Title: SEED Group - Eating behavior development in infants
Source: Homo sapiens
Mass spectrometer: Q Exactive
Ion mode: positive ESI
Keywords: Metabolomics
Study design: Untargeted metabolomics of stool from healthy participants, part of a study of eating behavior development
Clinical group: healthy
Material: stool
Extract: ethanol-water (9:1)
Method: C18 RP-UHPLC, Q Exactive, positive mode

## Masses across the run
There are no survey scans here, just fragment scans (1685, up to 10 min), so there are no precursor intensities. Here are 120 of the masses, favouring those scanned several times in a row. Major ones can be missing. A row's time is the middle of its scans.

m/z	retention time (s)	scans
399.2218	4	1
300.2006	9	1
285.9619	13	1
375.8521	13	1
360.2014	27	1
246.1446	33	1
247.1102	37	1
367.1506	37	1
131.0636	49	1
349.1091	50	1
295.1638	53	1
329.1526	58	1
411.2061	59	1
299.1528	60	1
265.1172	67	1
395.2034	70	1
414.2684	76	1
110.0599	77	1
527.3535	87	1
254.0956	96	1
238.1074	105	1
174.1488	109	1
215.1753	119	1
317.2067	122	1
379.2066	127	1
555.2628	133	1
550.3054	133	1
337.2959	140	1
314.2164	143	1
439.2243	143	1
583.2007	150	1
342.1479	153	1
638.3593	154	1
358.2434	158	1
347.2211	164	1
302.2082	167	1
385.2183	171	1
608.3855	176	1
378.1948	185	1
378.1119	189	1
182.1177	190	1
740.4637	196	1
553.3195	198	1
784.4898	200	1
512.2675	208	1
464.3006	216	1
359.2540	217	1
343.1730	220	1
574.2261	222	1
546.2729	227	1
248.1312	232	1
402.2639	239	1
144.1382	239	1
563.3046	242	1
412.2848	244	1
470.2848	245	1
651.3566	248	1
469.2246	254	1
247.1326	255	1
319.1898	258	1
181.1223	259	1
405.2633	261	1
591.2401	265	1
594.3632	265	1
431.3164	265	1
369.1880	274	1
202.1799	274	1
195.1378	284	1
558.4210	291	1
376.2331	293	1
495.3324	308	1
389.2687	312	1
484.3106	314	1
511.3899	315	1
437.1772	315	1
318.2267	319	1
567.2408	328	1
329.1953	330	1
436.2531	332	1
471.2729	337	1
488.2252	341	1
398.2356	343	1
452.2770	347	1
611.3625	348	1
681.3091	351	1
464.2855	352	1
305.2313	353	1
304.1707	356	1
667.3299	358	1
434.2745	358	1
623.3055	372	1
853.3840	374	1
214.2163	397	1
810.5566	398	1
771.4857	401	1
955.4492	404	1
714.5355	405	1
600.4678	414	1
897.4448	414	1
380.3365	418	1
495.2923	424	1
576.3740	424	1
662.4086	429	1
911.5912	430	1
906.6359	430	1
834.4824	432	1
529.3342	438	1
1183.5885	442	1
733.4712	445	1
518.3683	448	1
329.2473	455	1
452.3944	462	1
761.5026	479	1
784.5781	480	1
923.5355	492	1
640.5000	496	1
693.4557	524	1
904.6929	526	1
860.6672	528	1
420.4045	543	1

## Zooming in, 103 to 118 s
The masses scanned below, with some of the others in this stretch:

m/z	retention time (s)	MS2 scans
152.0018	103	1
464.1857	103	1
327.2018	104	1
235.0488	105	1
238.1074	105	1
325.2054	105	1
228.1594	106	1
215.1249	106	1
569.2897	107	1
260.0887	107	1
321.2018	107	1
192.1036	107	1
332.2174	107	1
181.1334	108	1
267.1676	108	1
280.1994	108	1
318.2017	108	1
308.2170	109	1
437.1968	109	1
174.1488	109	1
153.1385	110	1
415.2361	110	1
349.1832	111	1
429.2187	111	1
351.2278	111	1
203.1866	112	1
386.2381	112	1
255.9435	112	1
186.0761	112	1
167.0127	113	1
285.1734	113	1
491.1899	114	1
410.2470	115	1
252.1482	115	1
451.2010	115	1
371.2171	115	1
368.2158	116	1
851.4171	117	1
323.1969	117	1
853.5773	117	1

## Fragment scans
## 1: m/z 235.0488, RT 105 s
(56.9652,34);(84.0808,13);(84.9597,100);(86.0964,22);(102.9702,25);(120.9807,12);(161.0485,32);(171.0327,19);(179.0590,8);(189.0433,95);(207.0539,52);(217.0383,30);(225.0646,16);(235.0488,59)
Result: Likely calcium adduct ion: CaC7H15O6+. (p = 0.77)

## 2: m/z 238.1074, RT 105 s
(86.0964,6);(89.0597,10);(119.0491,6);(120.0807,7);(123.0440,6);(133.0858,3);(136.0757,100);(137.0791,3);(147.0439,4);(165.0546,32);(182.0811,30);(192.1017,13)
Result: C12H15NO4, [M+H]+, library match (level 2). SMILES C(c1ccc(O)cc1)C(NC(=O)CC)C(=O)O.
Annotated peaks: m/z 86.0964 C5H12N+ (loss of C7H4O4); m/z 89.0597 C4H9O2+ (loss of C8H7NO2); m/z 119.0491 C8H7O+ (loss of C4H9NO3); m/z 123.0440 C7H7O2+ (loss of C5H9NO2); m/z 136.0757 C8H10NO+ tyrosine immonium; m/z 147.0439 C9H7O2+ (loss of C3H9NO2); m/z 165.0546 C9H9O3+ (loss of C3H7NO); m/z 182.0811 C9H12NO3+ (loss of C3H4O); m/z 192.1017 C11H14NO2+ (loss of CH2O2)

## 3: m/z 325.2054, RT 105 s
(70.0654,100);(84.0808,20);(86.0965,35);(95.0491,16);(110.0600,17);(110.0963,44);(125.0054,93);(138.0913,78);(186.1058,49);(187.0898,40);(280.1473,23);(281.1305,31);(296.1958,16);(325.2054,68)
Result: Neutral losses: C2H7N to 280.1473. Low-mass fragments fit 138.0913 C8H12NO+, 110.0963 C7H12N+, 110.0600 C6H8NO+, 95.0491 C6H7O+, 86.0965 C5H12N+, 84.0808 C5H10N+, 70.0654 C4H8N+. Tentative formulas, best first: C16H29N4OS+, score 0.28.

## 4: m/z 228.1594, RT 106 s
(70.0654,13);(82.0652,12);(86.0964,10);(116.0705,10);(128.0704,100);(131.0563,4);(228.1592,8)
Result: C12H22NO3+; most likely C12H21NO3 as [M+H]+. No structure assigned. (p = 0.89). Likely class: Carboxylic acids and derivatives.
Annotated peaks: m/z 70.0654 C4H8N+ (loss of C8H14O3); m/z 82.0652 C5H8N+ (loss of C7H14O3); m/z 86.0964 C5H12N+ (loss of C7H10O3); m/z 116.0705 C5H10NO2+ (loss of C7H12O); m/z 128.0704 C6H10NO2+ (loss of C6H12O); m/z 228.1592 C12H22NO3+ precursor

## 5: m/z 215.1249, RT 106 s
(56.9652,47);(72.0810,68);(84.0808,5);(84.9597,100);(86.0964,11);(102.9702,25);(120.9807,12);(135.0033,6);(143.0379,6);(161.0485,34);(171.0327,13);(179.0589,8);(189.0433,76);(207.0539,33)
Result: Reads as inorganic or metal-containing ion. This scan alone may not settle the call. (p = 0.78)

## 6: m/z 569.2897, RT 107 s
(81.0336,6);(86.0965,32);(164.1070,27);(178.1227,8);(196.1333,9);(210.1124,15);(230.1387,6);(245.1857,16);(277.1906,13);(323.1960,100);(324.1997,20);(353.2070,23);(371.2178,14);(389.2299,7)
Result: Neutral losses: C12H20O10 to 245.1857. Low-mass fragments fit 164.1070 C10H14NO+, 86.0965 C5H12N+, 81.0336 C5H5O+. Tentative formulas, best first: C28H45N2O8S+, score 0.12.

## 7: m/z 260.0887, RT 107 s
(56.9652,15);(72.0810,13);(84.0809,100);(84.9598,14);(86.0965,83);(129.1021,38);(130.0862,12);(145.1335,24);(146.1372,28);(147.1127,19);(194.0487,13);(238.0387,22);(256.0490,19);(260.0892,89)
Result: Elutes with scan 2, and together they fit one molecule, C12H15NO4, as [M+H]+ there and [M+Na]+ here. Going by this scan only: Low-mass fragments fit 130.0862 C6H12NO2+, 129.1021 C6H13N2O+, 86.0965 C5H12N+, 84.0809 C5H10N+, 72.0810 C4H10N+.

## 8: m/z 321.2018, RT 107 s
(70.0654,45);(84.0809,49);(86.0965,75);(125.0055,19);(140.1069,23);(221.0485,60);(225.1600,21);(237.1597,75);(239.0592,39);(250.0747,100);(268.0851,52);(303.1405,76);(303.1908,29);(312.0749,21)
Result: Ion formula probably C14H29N2O6+. Another ion of the same compound would help confirm this. (p = 0.59).
Annotated peaks: m/z 70.0654 C4H8N+; m/z 84.0809 C5H10N+; m/z 86.0965 C5H12N+; m/z 140.1069 C8H14NO+ (loss of C6H15NO5); m/z 225.1600 C12H21N2O2+; m/z 237.1597 C13H21N2O2+; m/z 303.1908 C14H27N2O5+ (loss of H2O)

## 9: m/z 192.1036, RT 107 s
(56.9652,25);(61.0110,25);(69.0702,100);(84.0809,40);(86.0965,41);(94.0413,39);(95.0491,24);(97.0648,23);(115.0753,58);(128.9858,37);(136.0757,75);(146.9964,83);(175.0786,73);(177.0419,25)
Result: Low-mass fragments fit 136.0757 C8H10NO+, 115.0753 C6H11O2+, 97.0648 C6H9O+, 95.0491 C6H7O+, 86.0965 C5H12N+, 84.0809 C5H10N+, 69.0702 C5H9+.

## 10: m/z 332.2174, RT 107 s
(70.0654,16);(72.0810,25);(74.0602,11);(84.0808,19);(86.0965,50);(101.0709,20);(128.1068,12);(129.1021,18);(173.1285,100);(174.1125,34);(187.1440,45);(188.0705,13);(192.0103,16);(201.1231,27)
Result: C15H30N3O5+; most likely C15H29N3O5 as [M+H]+. No structure assigned. (p = 0.93).
Annotated peaks: m/z 70.0654 C4H8N+; m/z 72.0810 C4H10N+; m/z 74.0602 C3H8NO+; m/z 84.0808 C5H10N+; m/z 86.0965 C5H12N+; m/z 101.0709 C4H9N2O+; m/z 128.1068 C7H14NO+; m/z 129.1021 C6H13N2O+; m/z 173.1285 C8H17N2O2+ (loss of C7H13NO3); m/z 174.1125 C8H16NO3+ (loss of C7H14N2O2); m/z 187.1440 C9H19N2O2+ (loss of C6H11NO3); m/z 201.1231 C9H17N2O3+ (loss of C6H13NO2)
Ranked candidates for C15H29N3O5 [M+H]+: Thr-Val-Leu, CC(C)CC(NC(=O)C(NC(=O)C(N)C(C)O)C(C)C)C(=O)O 0.20; Thr-Val-Ile, CCC(C)C(NC(=O)C(NC(=O)C(N)C(C)O)C(C)C)C(=O)O 0.14; other 0.66

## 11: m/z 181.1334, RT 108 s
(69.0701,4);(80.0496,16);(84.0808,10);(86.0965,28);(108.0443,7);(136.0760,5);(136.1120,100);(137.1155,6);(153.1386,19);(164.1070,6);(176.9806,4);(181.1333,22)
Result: C10H17N2O+; most likely C10H16N2O as [M+H]+. No structure assigned. (p = 0.80).
Annotated peaks: m/z 80.0496 C5H6N+ (loss of C5H11NO); m/z 84.0808 C5H10N+ (loss of C5H7NO); m/z 86.0965 C5H12N+ (loss of C5H5NO); m/z 108.0443 C6H6NO+ (loss of C4H11N); m/z 136.0760 C8H10NO+ (loss of C2H7N); m/z 136.1120 C9H14N+ (loss of CH3NO); m/z 153.1386 C9H17N2+ (loss of CO); m/z 164.1070 C10H14NO+ (loss of NH3); m/z 181.1333 C10H17N2O+ precursor
Ranked candidates for C10H16N2O [M+H]+: NCCCCCn1cccc1C=O (in silico) 0.19; other 0.81

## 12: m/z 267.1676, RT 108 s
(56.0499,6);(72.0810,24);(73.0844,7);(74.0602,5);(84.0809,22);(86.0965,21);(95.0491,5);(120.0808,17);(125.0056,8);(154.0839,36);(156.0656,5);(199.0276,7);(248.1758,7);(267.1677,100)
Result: C12H24N2NaO3+; most likely C12H24N2O3 as [M+Na]+. No structure assigned. (p = 0.92).
Annotated peaks: m/z 56.0499 C3H6N+; m/z 72.0810 C4H10N+ (loss of C8H14NNaO3); m/z 74.0602 C3H8NO+ (loss of C9H16NNaO2); m/z 84.0809 C5H10N+ (loss of C7H14NNaO3); m/z 86.0965 C5H12N+ (loss of C7H12NNaO3); m/z 95.0491 C6H7O+; m/z 120.0808 C8H10N+; m/z 154.0839 C6H13NNaO2+ (loss of C6H11NO); m/z 156.0656 C7H10NO3+; m/z 267.1677 C12H24N2NaO3+ precursor
Ranked candidates for C12H24N2O3 [M+Na]+: Leucylleucine, CC(C)CC(N)C(=O)NC(CC(C)C)C(=O)O 0.20; Isoleucylisoleucine, CCC(C)C(N)C(=O)NC(C(=O)O)C(C)CC 0.09; H-Ile-Leu-OH, CCC(C)C(N)C(=O)NC(CC(C)C)C(=O)O 0.07; H-Leu-Ile-OH, CCC(C)C(NC(=O)C(N)CC(C)C)C(=O)O 0.05; other 0.59

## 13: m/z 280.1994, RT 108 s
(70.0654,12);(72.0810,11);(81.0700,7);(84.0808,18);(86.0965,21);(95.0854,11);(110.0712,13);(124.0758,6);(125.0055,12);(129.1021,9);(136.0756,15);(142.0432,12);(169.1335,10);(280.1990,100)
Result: Low-mass fragments fit 169.1335 C9H17N2O+, 129.1021 C6H13N2O+, 95.0854 C7H11+, 86.0965 C5H12N+, 84.0808 C5H10N+, 81.0700 C6H9+, 72.0810 C4H10N+, 70.0654 C4H8N+.

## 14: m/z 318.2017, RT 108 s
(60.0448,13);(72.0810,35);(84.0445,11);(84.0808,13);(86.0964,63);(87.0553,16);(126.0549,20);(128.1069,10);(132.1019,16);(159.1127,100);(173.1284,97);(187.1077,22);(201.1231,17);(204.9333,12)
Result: C14H28N3O5+; most likely C14H27N3O5 as [M+H]+. No structure assigned. (p = 0.96). Likely class: Carboxylic acids and derivatives.
Annotated peaks: m/z 60.0448 C2H6NO+; m/z 72.0810 C4H10N+; m/z 84.0445 C4H6NO+; m/z 84.0808 C5H10N+; m/z 86.0964 C5H12N+; m/z 87.0553 C3H7N2O+; m/z 126.0549 C6H8NO2+ (loss of C8H20N2O3); m/z 128.1069 C7H14NO+ (loss of C7H14N2O4); m/z 132.1019 C6H14NO2+ (loss of C8H14N2O3); m/z 159.1127 C7H15N2O2+ (loss of C7H13NO3); m/z 173.1284 C8H17N2O2+ (loss of C6H11NO3); m/z 187.1077 C8H15N2O3+ (loss of C6H13NO2); m/z 201.1231 C9H17N2O3+ (loss of C5H11NO2)
Ranked candidates for C14H27N3O5 [M+H]+: Ser-Val-Ile, CCC(C)C(NC(=O)C(NC(=O)C(N)CO)C(C)C)C(=O)O 0.20; Ser-Val-Leu, CC(C)CC(NC(=O)C(NC(=O)C(N)CO)C(C)C)C(=O)O 0.15; Ser-Leu-Val, CC(C)CC(NC(=O)C(N)CO)C(=O)NC(C(=O)O)C(C)C 0.07; other 0.58

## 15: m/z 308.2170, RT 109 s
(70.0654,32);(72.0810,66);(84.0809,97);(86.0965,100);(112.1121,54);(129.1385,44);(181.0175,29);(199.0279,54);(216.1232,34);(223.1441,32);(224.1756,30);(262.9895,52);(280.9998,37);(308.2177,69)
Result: Ion formula probably C13H30N3O5+. This spectrum alone may not be enough to confirm it. (p = 0.58).
Annotated peaks: m/z 70.0654 C4H8N+; m/z 72.0810 C4H10N+; m/z 84.0809 C5H10N+; m/z 86.0965 C5H12N+; m/z 112.1121 C7H14N+ (loss of C6H16N2O5); m/z 129.1385 C7H17N2+ (loss of C6H13NO5); m/z 216.1232 C10H18NO4+; m/z 223.1441 C12H19N2O2+; m/z 224.1756 C12H22N3O+; m/z 308.2177 C13H30N3O5+ precursor

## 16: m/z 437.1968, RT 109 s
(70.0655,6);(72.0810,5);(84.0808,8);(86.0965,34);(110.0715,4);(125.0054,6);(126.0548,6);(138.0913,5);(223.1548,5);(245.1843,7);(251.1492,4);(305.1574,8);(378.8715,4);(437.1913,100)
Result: Low-mass fragments fit 138.0913 C8H12NO+, 126.0548 C6H8NO2+, 110.0715 C5H8N3+, 86.0965 C5H12N+, 84.0808 C5H10N+, 72.0810 C4H10N+, 70.0655 C4H8N+.

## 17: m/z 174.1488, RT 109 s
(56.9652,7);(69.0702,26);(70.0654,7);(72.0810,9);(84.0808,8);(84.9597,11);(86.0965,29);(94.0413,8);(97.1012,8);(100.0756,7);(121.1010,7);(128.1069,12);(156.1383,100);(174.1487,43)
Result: C9H20NO2+; most likely C9H19NO2 as [M+H]+. No structure assigned. (p = 0.79).
Annotated peaks: m/z 69.0702 C5H9+ (loss of C4H11NO2); m/z 70.0654 C4H8N+ (loss of C5H12O2); m/z 72.0810 C4H10N+ (loss of C5H10O2); m/z 84.0808 C5H10N+ (loss of C4H10O2); m/z 86.0965 C5H12N+ (loss of C4H8O2); m/z 97.1012 C7H13+ (loss of C2H7NO2); m/z 100.0756 C5H10NO+ (loss of C4H10O); m/z 121.1010 C9H13+ (loss of 2 H2O + NH3); m/z 128.1069 C7H14NO+ (loss of C2H6O); m/z 156.1383 C9H18NO+ (loss of H2O); m/z 174.1487 C9H20NO2+ precursor

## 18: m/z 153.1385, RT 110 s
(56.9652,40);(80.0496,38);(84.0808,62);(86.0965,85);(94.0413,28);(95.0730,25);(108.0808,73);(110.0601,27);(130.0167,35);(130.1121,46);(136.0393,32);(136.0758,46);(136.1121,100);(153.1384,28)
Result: Ion formula C9H17N2+; adduct and structure open. Possibly formed in the source. (p = 1.00).
Annotated peaks: m/z 80.0496 C5H6N+ (loss of C4H11N); m/z 84.0808 C5H10N+ (loss of C4H7N); m/z 86.0965 C5H12N+ (loss of C4H5N); m/z 108.0808 C7H10N+ (loss of C2H7N); m/z 136.1121 C9H14N+ (loss of NH3); m/z 153.1384 C9H17N2+ precursor

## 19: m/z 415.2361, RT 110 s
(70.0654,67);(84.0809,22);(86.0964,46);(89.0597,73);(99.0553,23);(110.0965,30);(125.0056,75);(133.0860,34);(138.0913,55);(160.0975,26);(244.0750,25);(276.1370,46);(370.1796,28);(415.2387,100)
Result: Neutral losses: C2H7N to 370.1796. Low-mass fragments fit 160.0975 C7H14NO3+, 138.0913 C8H12NO+, 110.0965 C7H12N+, 99.0553 C4H7N2O+, 89.0597 C4H9O2+, 86.0964 C5H12N+, 84.0809 C5H10N+, 70.0654 C4H8N+.

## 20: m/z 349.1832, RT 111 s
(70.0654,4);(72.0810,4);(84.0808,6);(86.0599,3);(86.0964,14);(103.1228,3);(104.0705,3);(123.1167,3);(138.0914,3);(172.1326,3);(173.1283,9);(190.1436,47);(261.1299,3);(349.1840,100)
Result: Low-mass fragments fit 173.1283 C8H17N2O2+, 138.0914 C8H12NO+, 123.1167 C9H15+, 104.0705 C4H10NO2+, 103.1228 C5H15N2+, 86.0964 C5H12N+, 86.0599 C4H8NO+, 84.0808 C5H10N+, 72.0810 C4H10N+, 70.0654 C4H8N+. Tentative formulas, best first: C12H25N6O6+, score 0.13.

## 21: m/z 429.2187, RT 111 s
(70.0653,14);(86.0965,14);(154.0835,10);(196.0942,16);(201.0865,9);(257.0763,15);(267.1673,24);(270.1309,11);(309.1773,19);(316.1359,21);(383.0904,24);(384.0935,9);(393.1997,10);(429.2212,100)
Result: Ion formula probably C18H34N2NaO8+. This scan alone may not settle the call. (p = 0.51).
Annotated peaks: m/z 70.0653 C4H8N+; m/z 86.0965 C5H12N+; m/z 154.0835 C6H13NNaO2+; m/z 196.0942 C8H15NNaO3+; m/z 201.0865 C8H13N2O4+; m/z 267.1673 C12H24N2NaO3+ (loss of C6H10O5); m/z 270.1309 C11H21NNaO5+ (loss of C7H13NO3); m/z 309.1773 C14H26N2NaO4+ (loss of C4H8O4); m/z 316.1359 C12H23NNaO7+ (loss of C6H11NO); m/z 429.2212 C18H34N2NaO8+ precursor

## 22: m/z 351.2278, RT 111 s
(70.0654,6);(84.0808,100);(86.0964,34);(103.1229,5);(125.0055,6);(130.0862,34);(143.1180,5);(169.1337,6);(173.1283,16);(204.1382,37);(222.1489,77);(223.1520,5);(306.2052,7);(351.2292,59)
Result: Tentative formulas, best first: C19H31N2O4+, score 0.63. If right, neutral C19H30N2O4, [M+H]+. Under C19H31N2O4+: assigned ions: 306.2052 C18H28NO3+, 222.1489 C13H20NO2+, 204.1382 C13H18NO+, 173.1283 C8H17N2O2+, 169.1337 C9H17N2O+, 143.1180 C7H15N2O+, 130.0862 C6H12NO2+, 103.1229 C5H15N2+, 86.0964 C5H12N+, 84.0808 C5H10N+, 70.0654 C4H8N+.

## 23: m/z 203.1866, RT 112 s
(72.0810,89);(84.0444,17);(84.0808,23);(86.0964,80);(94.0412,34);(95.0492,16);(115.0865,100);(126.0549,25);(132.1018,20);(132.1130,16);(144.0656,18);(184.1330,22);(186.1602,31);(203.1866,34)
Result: Ion formula probably C9H23N4O+. (p = 0.53).
Annotated peaks: m/z 72.0810 C4H10N+ (loss of C5H13N3O); m/z 84.0444 C4H6NO+; m/z 84.0808 C5H10N+ (loss of C4H13N3O); m/z 86.0964 C5H12N+ (loss of C4H11N3O); m/z 94.0412 C6H6O+•; m/z 95.0492 C6H7O+; m/z 115.0865 C5H11N2O+ (loss of C4H12N2); m/z 132.1130 C5H14N3O+ (loss of C4H9N); m/z 186.1602 C9H20N3O+ (loss of NH3); m/z 203.1866 C9H23N4O+ precursor

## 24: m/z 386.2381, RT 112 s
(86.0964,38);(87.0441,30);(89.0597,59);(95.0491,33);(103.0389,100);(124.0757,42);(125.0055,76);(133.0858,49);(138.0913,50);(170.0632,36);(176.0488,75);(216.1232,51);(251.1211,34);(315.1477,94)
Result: Ion formula C16H36NO9+; adduct and structure open. This scan alone may not settle the call. (p = 0.91).
Annotated peaks: m/z 87.0441 C4H7O2+; m/z 89.0597 C4H9O2+; m/z 95.0491 C6H7O+; m/z 103.0389 C4H7O3+

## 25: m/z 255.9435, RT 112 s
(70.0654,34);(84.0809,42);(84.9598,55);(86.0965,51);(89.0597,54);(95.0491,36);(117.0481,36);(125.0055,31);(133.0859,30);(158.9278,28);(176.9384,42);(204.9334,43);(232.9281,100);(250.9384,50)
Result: Reads as inorganic or metal-containing ion. This scan alone may not settle the call. (p = 0.78)

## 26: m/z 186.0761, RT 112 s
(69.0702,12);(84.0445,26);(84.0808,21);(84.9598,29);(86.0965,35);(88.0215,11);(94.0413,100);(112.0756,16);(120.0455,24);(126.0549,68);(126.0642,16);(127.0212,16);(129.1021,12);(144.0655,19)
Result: Ion formula C8H12NO4+; adduct and structure open. (p = 0.97).
Annotated peaks: m/z 69.0702 C5H9+ (loss of C3H3NO4); m/z 84.0445 C4H6NO+ (loss of C4H6O3); m/z 84.0808 C5H10N+ (loss of C3H2O4); m/z 86.0965 C5H12N+ (loss of C3O4); m/z 94.0413 C6H6O+•; m/z 112.0756 C6H10NO+ (loss of C2H2O3); m/z 126.0549 C6H8NO2+ (loss of C2H4O2); m/z 144.0655 C6H10NO3+ (loss of C2H2O)

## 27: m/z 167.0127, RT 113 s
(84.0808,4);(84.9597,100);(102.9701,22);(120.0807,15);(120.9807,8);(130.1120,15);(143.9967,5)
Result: Likely calcium adduct ion: CaC5H7N2O2+. (p = 0.86)

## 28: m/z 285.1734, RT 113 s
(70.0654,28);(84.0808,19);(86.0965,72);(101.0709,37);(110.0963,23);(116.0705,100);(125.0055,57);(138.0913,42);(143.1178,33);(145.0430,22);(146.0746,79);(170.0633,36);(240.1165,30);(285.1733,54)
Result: Ion formula probably C11H26NO7+. What was isolated is the M+1 isotope of that ion.

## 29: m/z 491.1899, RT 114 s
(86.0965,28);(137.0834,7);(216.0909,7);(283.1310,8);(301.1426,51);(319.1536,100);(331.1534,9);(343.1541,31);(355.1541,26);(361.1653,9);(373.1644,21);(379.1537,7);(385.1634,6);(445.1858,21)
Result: Neutral losses: CH2O2 to 445.1858. Low-mass fragments fit 86.0965 C5H12N+.

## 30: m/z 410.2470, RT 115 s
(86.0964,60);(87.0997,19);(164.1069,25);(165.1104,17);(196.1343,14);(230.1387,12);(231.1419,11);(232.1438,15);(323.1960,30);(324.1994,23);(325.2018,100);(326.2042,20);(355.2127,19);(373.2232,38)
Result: Low-mass fragments fit 164.1069 C10H14NO+, 86.0964 C5H12N+.

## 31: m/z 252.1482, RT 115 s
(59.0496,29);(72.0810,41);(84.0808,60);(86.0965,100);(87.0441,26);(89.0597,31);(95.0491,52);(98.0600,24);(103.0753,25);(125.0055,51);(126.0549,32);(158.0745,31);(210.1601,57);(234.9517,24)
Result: Low-mass fragments fit 103.0753 C5H11O2+, 89.0597 C4H9O2+, 87.0441 C4H7O2+, 86.0965 C5H12N+, 84.0808 C5H10N+, 72.0810 C4H10N+, 59.0496 C3H7O+.

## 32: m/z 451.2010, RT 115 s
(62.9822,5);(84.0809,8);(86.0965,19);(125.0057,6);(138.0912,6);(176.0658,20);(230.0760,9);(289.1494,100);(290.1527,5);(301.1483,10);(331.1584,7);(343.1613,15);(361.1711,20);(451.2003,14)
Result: Neutral losses: C6H10O5 to 289.1494. Low-mass fragments fit 138.0912 C8H12NO+, 86.0965 C5H12N+, 84.0809 C5H10N+. Tentative formulas, best first: C21H31N4O5S+, score 0.31.

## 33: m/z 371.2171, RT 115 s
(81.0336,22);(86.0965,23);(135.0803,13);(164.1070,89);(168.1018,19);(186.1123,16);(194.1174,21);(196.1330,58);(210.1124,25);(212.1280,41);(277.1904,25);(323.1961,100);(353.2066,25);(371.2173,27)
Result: Ion formula probably C18H31N2O6+. (p = 0.59).
Annotated peaks: m/z 81.0336 C5H5O+; m/z 86.0965 C5H12N+; m/z 135.0803 C9H11O+; m/z 164.1070 C10H14NO+; m/z 168.1018 C9H14NO2+; m/z 186.1123 C9H16NO3+ (loss of C9H15NO3); m/z 194.1174 C11H16NO2+ (loss of C7H15NO4); m/z 196.1330 C11H18NO2+ (loss of C7H13NO4); m/z 210.1124 C11H16NO3+ (loss of C7H15NO3); m/z 212.1280 C11H18NO3+ (loss of C7H13NO3); m/z 277.1904 C16H25N2O2+ (loss of C2H6O4); m/z 323.1961 C17H27N2O4+ (loss of CH4O2); m/z 353.2066 C18H29N2O5+ (loss of H2O); m/z 371.2173 C18H31N2O6+ precursor

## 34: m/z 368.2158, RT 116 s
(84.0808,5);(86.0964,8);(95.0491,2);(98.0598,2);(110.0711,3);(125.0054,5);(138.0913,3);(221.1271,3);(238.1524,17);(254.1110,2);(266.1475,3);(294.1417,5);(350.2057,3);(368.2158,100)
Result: Ion formula probably C16H31N3NaO5+. (p = 0.55).
Annotated peaks: m/z 84.0808 C5H10N+; m/z 86.0964 C5H12N+; m/z 95.0491 C6H7O+; m/z 98.0598 C5H8NO+; m/z 110.0711 C5H8N3+; m/z 138.0913 C8H12NO+; m/z 238.1524 C10H21N3NaO2+ (loss of C6H10O3); m/z 254.1110 C9H17N3NaO4+ (loss of C7H14O); m/z 266.1475 C11H21N3NaO3+ (loss of C5H10O2); m/z 294.1417 C12H21N3NaO4+ (loss of C4H10O); m/z 350.2057 C16H29N3NaO4+ (loss of H2O); m/z 368.2158 C16H31N3NaO5+ precursor
Ranked candidates for C16H31N3O5 [M+Na]+: CCCCCNC(=O)CNC(=O)CCNC(=O)C(O)C(C)(C)CO 0.21; CC(C)(CO)C(O)C(=O)NCCC(=O)NCCCN1CCOCC1 0.05; other 0.74

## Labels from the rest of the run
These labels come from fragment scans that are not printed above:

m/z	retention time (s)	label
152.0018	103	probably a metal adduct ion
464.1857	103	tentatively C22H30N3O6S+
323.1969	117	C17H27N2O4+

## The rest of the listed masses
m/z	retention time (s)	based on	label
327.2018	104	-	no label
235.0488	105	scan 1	probably a calcium adduct ion
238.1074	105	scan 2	putatively CCC(=O)NC(Cc1ccc(O)cc1)C(=O)O, C12H15NO4 [M+H]+
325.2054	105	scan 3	no label
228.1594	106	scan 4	probably C12H21NO3 [M+H]+
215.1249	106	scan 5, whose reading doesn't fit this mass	no label
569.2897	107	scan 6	no label
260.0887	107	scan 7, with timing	probably [M+Na]+ of the molecule that gives 238.1074 (putatively CCC(=O)NC(Cc1ccc(O)cc1)C(=O)O)
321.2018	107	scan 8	tentatively C14H29N2O6+
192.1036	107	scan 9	no label
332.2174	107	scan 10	probably C15H29N3O5 [M+H]+
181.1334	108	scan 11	probably C10H16N2O [M+H]+
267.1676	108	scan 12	probably C12H24N2O3 [M+Na]+
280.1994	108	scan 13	no label
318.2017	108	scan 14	probably C14H27N3O5 [M+H]+
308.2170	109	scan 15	tentatively C13H30N3O5+
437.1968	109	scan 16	no label
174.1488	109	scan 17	probably C9H19NO2 [M+H]+
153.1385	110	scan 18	C9H17N2+
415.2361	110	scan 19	no label
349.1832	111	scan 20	no label
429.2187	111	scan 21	tentatively C18H34N2NaO8+
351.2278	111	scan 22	no label
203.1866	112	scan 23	tentatively C9H23N4O+
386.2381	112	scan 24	probably C16H36NO9+
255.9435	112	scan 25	probably an inorganic or metal-containing ion
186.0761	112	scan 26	C8H12NO4+
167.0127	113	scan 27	probably a calcium adduct ion
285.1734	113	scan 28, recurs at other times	perhaps an isotope peak of C11H26NO7+ (perhaps background, or a peak's tail)
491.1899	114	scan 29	no label
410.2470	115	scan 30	no label
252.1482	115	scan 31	no label
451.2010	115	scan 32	no label
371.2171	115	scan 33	tentatively C18H31N2O6+
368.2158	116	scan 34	tentatively C16H31N3NaO5+
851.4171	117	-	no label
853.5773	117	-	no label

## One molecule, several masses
- At 105 s, 2 masses probably come from one molecule, putatively CCC(=O)NC(Cc1ccc(O)cc1)C(=O)O (C12H15NO4): 238.1074 [M+H]+ and 260.0887 [M+Na]+.